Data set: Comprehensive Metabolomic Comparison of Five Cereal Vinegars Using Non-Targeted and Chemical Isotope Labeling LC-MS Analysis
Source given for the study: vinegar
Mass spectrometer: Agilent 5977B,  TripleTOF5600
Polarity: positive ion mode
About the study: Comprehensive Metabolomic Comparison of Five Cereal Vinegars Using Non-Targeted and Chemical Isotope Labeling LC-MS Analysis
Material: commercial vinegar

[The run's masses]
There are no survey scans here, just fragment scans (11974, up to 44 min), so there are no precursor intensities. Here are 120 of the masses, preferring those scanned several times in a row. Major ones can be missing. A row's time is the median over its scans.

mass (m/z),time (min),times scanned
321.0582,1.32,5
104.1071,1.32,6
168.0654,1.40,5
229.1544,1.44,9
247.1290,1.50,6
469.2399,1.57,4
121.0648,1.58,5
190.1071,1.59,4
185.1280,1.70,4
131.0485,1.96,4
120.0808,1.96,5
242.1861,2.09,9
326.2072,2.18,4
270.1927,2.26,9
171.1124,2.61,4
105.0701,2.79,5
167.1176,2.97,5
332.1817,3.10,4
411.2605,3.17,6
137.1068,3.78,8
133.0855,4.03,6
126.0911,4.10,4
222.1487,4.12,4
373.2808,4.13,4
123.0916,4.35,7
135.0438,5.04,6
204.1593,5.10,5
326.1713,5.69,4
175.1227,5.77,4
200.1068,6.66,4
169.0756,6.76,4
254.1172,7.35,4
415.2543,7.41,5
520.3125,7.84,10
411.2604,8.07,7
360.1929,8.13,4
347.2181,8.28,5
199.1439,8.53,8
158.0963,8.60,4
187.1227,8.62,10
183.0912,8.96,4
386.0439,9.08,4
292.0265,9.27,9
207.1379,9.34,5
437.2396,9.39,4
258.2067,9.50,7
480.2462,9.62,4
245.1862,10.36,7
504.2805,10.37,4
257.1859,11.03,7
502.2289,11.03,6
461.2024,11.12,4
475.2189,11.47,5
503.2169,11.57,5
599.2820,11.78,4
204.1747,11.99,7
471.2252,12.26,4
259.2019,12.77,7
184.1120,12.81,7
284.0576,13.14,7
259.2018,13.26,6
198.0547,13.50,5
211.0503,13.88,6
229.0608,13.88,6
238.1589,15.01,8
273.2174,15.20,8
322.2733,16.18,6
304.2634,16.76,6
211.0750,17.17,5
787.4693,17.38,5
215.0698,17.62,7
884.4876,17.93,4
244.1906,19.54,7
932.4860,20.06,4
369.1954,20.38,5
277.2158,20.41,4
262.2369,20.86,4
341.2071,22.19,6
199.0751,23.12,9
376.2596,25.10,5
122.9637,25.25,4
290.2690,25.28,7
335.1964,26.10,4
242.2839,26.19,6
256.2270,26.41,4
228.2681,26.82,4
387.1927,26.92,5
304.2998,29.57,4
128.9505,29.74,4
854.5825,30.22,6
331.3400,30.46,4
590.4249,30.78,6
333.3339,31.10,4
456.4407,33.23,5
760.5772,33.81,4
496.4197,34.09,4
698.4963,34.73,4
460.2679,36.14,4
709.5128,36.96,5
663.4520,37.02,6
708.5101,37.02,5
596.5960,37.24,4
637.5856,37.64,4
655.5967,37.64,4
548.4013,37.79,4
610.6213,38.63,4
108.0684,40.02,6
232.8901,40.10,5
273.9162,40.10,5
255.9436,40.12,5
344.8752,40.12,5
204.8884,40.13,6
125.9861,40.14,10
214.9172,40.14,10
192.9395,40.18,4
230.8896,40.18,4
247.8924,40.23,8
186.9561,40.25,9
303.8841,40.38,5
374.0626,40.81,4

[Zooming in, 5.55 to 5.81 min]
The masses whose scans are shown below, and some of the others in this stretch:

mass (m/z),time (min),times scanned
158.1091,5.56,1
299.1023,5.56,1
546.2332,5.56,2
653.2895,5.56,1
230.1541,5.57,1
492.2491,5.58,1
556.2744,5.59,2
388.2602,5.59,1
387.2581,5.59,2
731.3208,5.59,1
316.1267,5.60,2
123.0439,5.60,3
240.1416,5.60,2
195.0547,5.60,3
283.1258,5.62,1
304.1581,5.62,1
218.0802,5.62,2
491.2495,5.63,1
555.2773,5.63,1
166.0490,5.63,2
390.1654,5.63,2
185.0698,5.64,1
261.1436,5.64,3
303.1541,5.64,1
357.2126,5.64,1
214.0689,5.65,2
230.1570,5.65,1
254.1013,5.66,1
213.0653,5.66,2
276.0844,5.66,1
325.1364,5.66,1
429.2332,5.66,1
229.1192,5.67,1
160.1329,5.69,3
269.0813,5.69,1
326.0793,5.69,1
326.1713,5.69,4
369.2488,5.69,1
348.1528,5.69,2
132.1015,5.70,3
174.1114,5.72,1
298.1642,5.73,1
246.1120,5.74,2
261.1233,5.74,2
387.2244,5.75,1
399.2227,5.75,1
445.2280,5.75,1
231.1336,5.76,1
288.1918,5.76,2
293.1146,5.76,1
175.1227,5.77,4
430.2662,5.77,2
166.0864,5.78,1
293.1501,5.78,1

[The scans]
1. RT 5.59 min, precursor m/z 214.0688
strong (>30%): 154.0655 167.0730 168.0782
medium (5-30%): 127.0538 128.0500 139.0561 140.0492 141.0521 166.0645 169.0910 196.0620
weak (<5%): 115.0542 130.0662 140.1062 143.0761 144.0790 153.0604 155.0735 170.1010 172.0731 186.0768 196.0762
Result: Composition C12H9N2O2+; not identified further. What was isolated is the M+1 isotope of that ion.

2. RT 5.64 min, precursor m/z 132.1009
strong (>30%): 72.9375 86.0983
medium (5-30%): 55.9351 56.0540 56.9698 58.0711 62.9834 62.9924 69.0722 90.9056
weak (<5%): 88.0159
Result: Tentative composition C6H14NO2+. This spectrum alone may not be enough to confirm it. Some main peaks are unassigned, so the spectrum may be mixed.

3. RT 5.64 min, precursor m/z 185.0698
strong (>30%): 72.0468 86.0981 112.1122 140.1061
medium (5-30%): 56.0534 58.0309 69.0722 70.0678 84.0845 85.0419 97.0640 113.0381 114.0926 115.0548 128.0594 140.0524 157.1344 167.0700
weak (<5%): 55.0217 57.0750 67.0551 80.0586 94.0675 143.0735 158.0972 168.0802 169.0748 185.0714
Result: Small ions: 115.0548 C9H7+, 113.0381 C9H5+. No formula scored well. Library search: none.

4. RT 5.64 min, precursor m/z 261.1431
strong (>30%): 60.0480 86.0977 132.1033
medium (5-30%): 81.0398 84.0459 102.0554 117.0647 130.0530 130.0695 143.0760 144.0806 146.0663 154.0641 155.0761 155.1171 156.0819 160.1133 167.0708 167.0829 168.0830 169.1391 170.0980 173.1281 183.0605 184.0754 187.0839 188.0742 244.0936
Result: Peaks explained: 155.1171 C8H15N2O+, 144.0806 C10H10N+, 102.0554 C4H8NO2+, 86.0977 C5H12N+. C11H21N2O5+; most likely C11H20N2O5 as [M+H]+. No structure assigned.

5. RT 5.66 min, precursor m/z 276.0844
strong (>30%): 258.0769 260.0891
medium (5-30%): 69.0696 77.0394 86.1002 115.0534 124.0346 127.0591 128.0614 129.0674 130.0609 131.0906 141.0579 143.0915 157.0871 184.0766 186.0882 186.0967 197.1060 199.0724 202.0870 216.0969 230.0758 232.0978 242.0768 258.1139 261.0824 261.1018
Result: Small ions: 77.0394 C6H5+, 69.0696 C5H9+. No formula scored well. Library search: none.

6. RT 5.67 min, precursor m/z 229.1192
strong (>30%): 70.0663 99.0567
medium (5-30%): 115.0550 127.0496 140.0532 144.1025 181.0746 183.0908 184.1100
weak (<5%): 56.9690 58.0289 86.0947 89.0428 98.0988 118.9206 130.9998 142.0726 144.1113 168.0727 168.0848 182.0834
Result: Small ions: 144.1025 C7H14NO2+, 70.0663 C4H8N+. No formula scored well. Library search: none.

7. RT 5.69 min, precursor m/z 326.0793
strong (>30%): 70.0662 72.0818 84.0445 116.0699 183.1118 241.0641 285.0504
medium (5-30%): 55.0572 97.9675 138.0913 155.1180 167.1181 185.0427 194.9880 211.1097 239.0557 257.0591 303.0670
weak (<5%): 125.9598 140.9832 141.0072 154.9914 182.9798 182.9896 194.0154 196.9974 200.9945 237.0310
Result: Small ions: 116.0699 C5H10NO2+, 84.0445 C4H6NO+, 72.0818 C4H10N+, 70.0662 C4H8N+. No formula scored well. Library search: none.

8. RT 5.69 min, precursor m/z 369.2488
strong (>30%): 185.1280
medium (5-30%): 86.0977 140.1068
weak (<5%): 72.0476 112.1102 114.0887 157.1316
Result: Assigned product ions: 185.1280 C9H17N2O2+, 140.1068 C8H14NO+. Composition C18H33N4O4+; not identified further. Confidence 0.99. Likely class: Carboxylic acids and derivatives.

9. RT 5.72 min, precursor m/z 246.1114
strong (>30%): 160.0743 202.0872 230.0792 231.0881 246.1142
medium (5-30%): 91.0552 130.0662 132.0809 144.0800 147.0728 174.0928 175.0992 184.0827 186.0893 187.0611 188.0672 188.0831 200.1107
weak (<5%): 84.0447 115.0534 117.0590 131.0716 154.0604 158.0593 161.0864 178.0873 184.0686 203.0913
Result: Assigned product ions: 202.0872 C12H12NO2+, 174.0928 C11H12NO+, 130.0662 C9H8N+. Composition C14H16NO3+; not identified further. Confidence 1.00.

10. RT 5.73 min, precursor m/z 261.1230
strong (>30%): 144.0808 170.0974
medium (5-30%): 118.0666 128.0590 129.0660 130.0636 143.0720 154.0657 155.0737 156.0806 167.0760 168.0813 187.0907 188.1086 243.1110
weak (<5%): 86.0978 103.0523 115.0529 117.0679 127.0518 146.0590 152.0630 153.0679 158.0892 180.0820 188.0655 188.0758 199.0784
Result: C14H17N2O3+; most likely C14H16N2O3 as [M+H]+. No structure assigned. Confidence 0.98. Likely class: Harmala alkaloids.

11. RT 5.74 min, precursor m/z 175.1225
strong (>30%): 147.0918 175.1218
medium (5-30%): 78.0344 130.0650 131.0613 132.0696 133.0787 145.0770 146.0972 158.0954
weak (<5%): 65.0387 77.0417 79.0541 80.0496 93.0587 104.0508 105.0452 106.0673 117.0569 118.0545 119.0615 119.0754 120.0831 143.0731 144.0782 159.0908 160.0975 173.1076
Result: Fragments: 147.0918 C9H11N2+, 146.0972 C10H12N+, 145.0770 C9H9N2+, 131.0613 C8H7N2+, 130.0650 C9H8N+, 78.0344 C5H4N+. C11H15N2+; most likely C11H14N2 as [M+H]+. No structure assigned. Confidence 0.99.

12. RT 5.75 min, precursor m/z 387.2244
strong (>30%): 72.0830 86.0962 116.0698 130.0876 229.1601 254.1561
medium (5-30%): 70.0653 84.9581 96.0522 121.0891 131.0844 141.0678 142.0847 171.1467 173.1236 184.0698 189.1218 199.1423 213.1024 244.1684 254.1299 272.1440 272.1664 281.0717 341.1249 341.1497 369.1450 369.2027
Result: Small ions: 116.0698 C5H10NO2+, 86.0962 C5H12N+, 70.0653 C4H8N+. No formula scored well. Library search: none.

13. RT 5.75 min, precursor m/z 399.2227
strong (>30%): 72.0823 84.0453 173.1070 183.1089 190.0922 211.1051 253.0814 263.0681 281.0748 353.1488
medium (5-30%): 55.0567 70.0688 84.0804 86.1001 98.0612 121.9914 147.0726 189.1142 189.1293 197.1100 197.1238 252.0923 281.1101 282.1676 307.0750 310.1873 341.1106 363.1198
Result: Tentative composition C18H31N4O6+. This spectrum alone may not be enough to confirm it.

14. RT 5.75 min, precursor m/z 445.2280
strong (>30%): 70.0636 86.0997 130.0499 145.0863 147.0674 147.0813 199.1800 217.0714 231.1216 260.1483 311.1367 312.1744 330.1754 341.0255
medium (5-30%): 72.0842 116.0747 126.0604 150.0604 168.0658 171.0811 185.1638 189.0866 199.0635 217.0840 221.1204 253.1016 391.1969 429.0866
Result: Losses from the precursor: 3 H2O to 391.1969. Small ions: 130.0499 C5H8NO3+. No formula scored well. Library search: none.

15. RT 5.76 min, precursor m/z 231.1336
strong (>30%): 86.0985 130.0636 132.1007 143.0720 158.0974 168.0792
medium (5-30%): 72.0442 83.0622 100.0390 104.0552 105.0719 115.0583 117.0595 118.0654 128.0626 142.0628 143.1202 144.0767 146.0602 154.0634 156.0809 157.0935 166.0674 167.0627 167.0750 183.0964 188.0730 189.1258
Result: Small ions: 100.0390 C4H6NO2+, 72.0442 C3H6NO+. No formula scored well. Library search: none.

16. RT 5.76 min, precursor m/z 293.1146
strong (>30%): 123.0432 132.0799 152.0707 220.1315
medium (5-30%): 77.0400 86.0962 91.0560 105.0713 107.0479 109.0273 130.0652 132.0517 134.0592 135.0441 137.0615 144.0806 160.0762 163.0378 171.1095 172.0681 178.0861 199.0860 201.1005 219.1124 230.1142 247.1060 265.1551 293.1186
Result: Small ions: 144.0806 C10H10N+, 130.0652 C9H8N+, 86.0962 C5H12N+. No formula scored well. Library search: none.

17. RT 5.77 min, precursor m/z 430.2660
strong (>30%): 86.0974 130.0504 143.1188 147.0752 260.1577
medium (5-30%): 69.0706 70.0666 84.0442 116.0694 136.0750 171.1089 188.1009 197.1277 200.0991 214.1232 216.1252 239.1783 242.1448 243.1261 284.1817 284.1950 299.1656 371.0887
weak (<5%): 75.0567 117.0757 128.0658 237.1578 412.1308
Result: C19H36N5O6+; most likely C19H35N5O6 as [M+H]+. No structure assigned. Confidence 0.94. Likely class: Polypeptides.
Candidates for C19H35N5O6 [M+H]+, with the chance of each:
- CC(C)CC(NC(=O)C(NC(=O)C(C)N)C(C)C)C(=O)NC(CCC(N)=O)C(=O)O (in silico) 0.09
- CCC(C)C(NC(=O)C(NC(=O)C(C)N)C(C)C)C(=O)NC(CCC(N)=O)C(=O)O (in silico) 0.03
- something else 0.88

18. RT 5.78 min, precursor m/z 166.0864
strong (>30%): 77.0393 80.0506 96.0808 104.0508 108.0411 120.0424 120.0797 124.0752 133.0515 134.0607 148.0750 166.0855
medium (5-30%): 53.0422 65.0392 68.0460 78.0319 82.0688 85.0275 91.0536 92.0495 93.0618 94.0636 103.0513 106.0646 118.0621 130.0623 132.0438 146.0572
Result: Losses from the precursor: CH4O to 134.0607, C2H2O to 124.0752, C2H4O2 to 106.0646, C2H5NO2 to 91.0536. Fragments: 148.0750 C9H10NO+, 134.0607 C8H8NO+, 124.0752 C7H10NO+, 104.0508 C7H6N+, 80.0506 C5H6N+, 77.0393 C6H5+. C9H12NO2+; most likely C9H11NO2 as [M+H]+. No structure assigned. Confidence 0.83.

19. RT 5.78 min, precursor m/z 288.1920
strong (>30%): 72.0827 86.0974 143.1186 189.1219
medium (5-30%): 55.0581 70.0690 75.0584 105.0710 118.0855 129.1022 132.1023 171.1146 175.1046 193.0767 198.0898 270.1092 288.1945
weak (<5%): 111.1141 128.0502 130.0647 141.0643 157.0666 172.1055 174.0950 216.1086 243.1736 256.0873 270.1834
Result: Small ions: 143.1186 C7H15N2O+, 118.0855 C5H12NO2+, 86.0974 C5H12N+. No formula scored well. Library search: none.

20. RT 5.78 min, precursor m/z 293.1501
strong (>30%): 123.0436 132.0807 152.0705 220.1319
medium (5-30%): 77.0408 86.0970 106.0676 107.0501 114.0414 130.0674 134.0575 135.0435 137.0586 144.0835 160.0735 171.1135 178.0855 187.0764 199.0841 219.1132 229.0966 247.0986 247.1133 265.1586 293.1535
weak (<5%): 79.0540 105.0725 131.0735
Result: Peaks explained: 152.0705 C8H10NO2+, 132.0807 C9H10N+. C15H21N2O4+; most likely C15H20N2O4 as [M+H]+. No structure assigned. Confidence 0.87.

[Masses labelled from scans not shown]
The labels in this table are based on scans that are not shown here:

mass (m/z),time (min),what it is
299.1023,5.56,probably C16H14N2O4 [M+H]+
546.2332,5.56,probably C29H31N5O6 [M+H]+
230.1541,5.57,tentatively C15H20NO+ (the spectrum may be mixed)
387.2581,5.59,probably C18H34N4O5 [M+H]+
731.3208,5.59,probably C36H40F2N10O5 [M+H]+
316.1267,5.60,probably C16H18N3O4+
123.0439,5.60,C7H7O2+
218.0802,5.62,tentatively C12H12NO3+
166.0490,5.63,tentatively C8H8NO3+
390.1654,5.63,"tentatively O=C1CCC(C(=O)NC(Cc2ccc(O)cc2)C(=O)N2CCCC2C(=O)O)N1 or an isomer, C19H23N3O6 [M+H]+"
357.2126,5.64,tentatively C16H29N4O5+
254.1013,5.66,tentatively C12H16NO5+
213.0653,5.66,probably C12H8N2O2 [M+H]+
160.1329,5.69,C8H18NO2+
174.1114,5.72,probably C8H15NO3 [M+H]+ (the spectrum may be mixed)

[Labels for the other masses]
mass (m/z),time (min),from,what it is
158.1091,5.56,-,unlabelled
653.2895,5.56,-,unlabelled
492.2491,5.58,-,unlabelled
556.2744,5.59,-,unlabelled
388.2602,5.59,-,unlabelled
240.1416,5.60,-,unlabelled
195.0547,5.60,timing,probably [M+H-H2O]+ of the molecule that gives 213.0653 (C12H8N2O2)
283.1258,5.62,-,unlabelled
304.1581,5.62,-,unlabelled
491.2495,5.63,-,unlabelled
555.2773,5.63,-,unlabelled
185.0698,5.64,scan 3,unlabelled
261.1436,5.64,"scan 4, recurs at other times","probably C11H20N2O5 [M+H]+ (perhaps background, or a peak's tail)"
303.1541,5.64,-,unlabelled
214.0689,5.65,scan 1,perhaps an isotope peak of C12H9N2O2+
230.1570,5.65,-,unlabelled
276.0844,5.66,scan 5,unlabelled
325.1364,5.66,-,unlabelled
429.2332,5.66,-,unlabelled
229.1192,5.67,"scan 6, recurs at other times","unlabelled (perhaps background, or a peak's tail)"
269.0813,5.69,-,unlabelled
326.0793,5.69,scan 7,unlabelled
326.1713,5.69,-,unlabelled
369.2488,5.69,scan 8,C18H33N4O4+
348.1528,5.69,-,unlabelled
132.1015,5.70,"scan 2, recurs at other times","tentatively C6H14NO2+ (the spectrum may be mixed) (perhaps background, or a peak's tail)"
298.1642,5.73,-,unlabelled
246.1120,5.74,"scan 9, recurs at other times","C14H16NO3+ (perhaps background, or a peak's tail)"
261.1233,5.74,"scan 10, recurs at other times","probably C14H16N2O3 [M+H]+ (perhaps background, or a peak's tail)"
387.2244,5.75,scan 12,unlabelled
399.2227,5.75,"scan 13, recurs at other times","tentatively C18H31N4O6+ (perhaps background, or a peak's tail)"
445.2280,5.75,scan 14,unlabelled
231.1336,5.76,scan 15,unlabelled
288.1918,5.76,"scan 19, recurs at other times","unlabelled (perhaps background, or a peak's tail)"
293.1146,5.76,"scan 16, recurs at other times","unlabelled (perhaps background, or a peak's tail)"
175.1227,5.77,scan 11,probably C11H14N2 [M+H]+
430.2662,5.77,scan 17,probably C19H35N5O6 [M+H]+
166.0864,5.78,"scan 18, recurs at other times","probably C9H11NO2 [M+H]+ (perhaps background, or a peak's tail)"
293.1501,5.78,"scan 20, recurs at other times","probably C15H20N2O4 [M+H]+ (perhaps background, or a peak's tail)"

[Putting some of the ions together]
- At 5.66 min, 2 masses probably come from one molecule, C12H8N2O2: 213.0653 [M+H]+ and 195.0547 [M+H-H2O]+.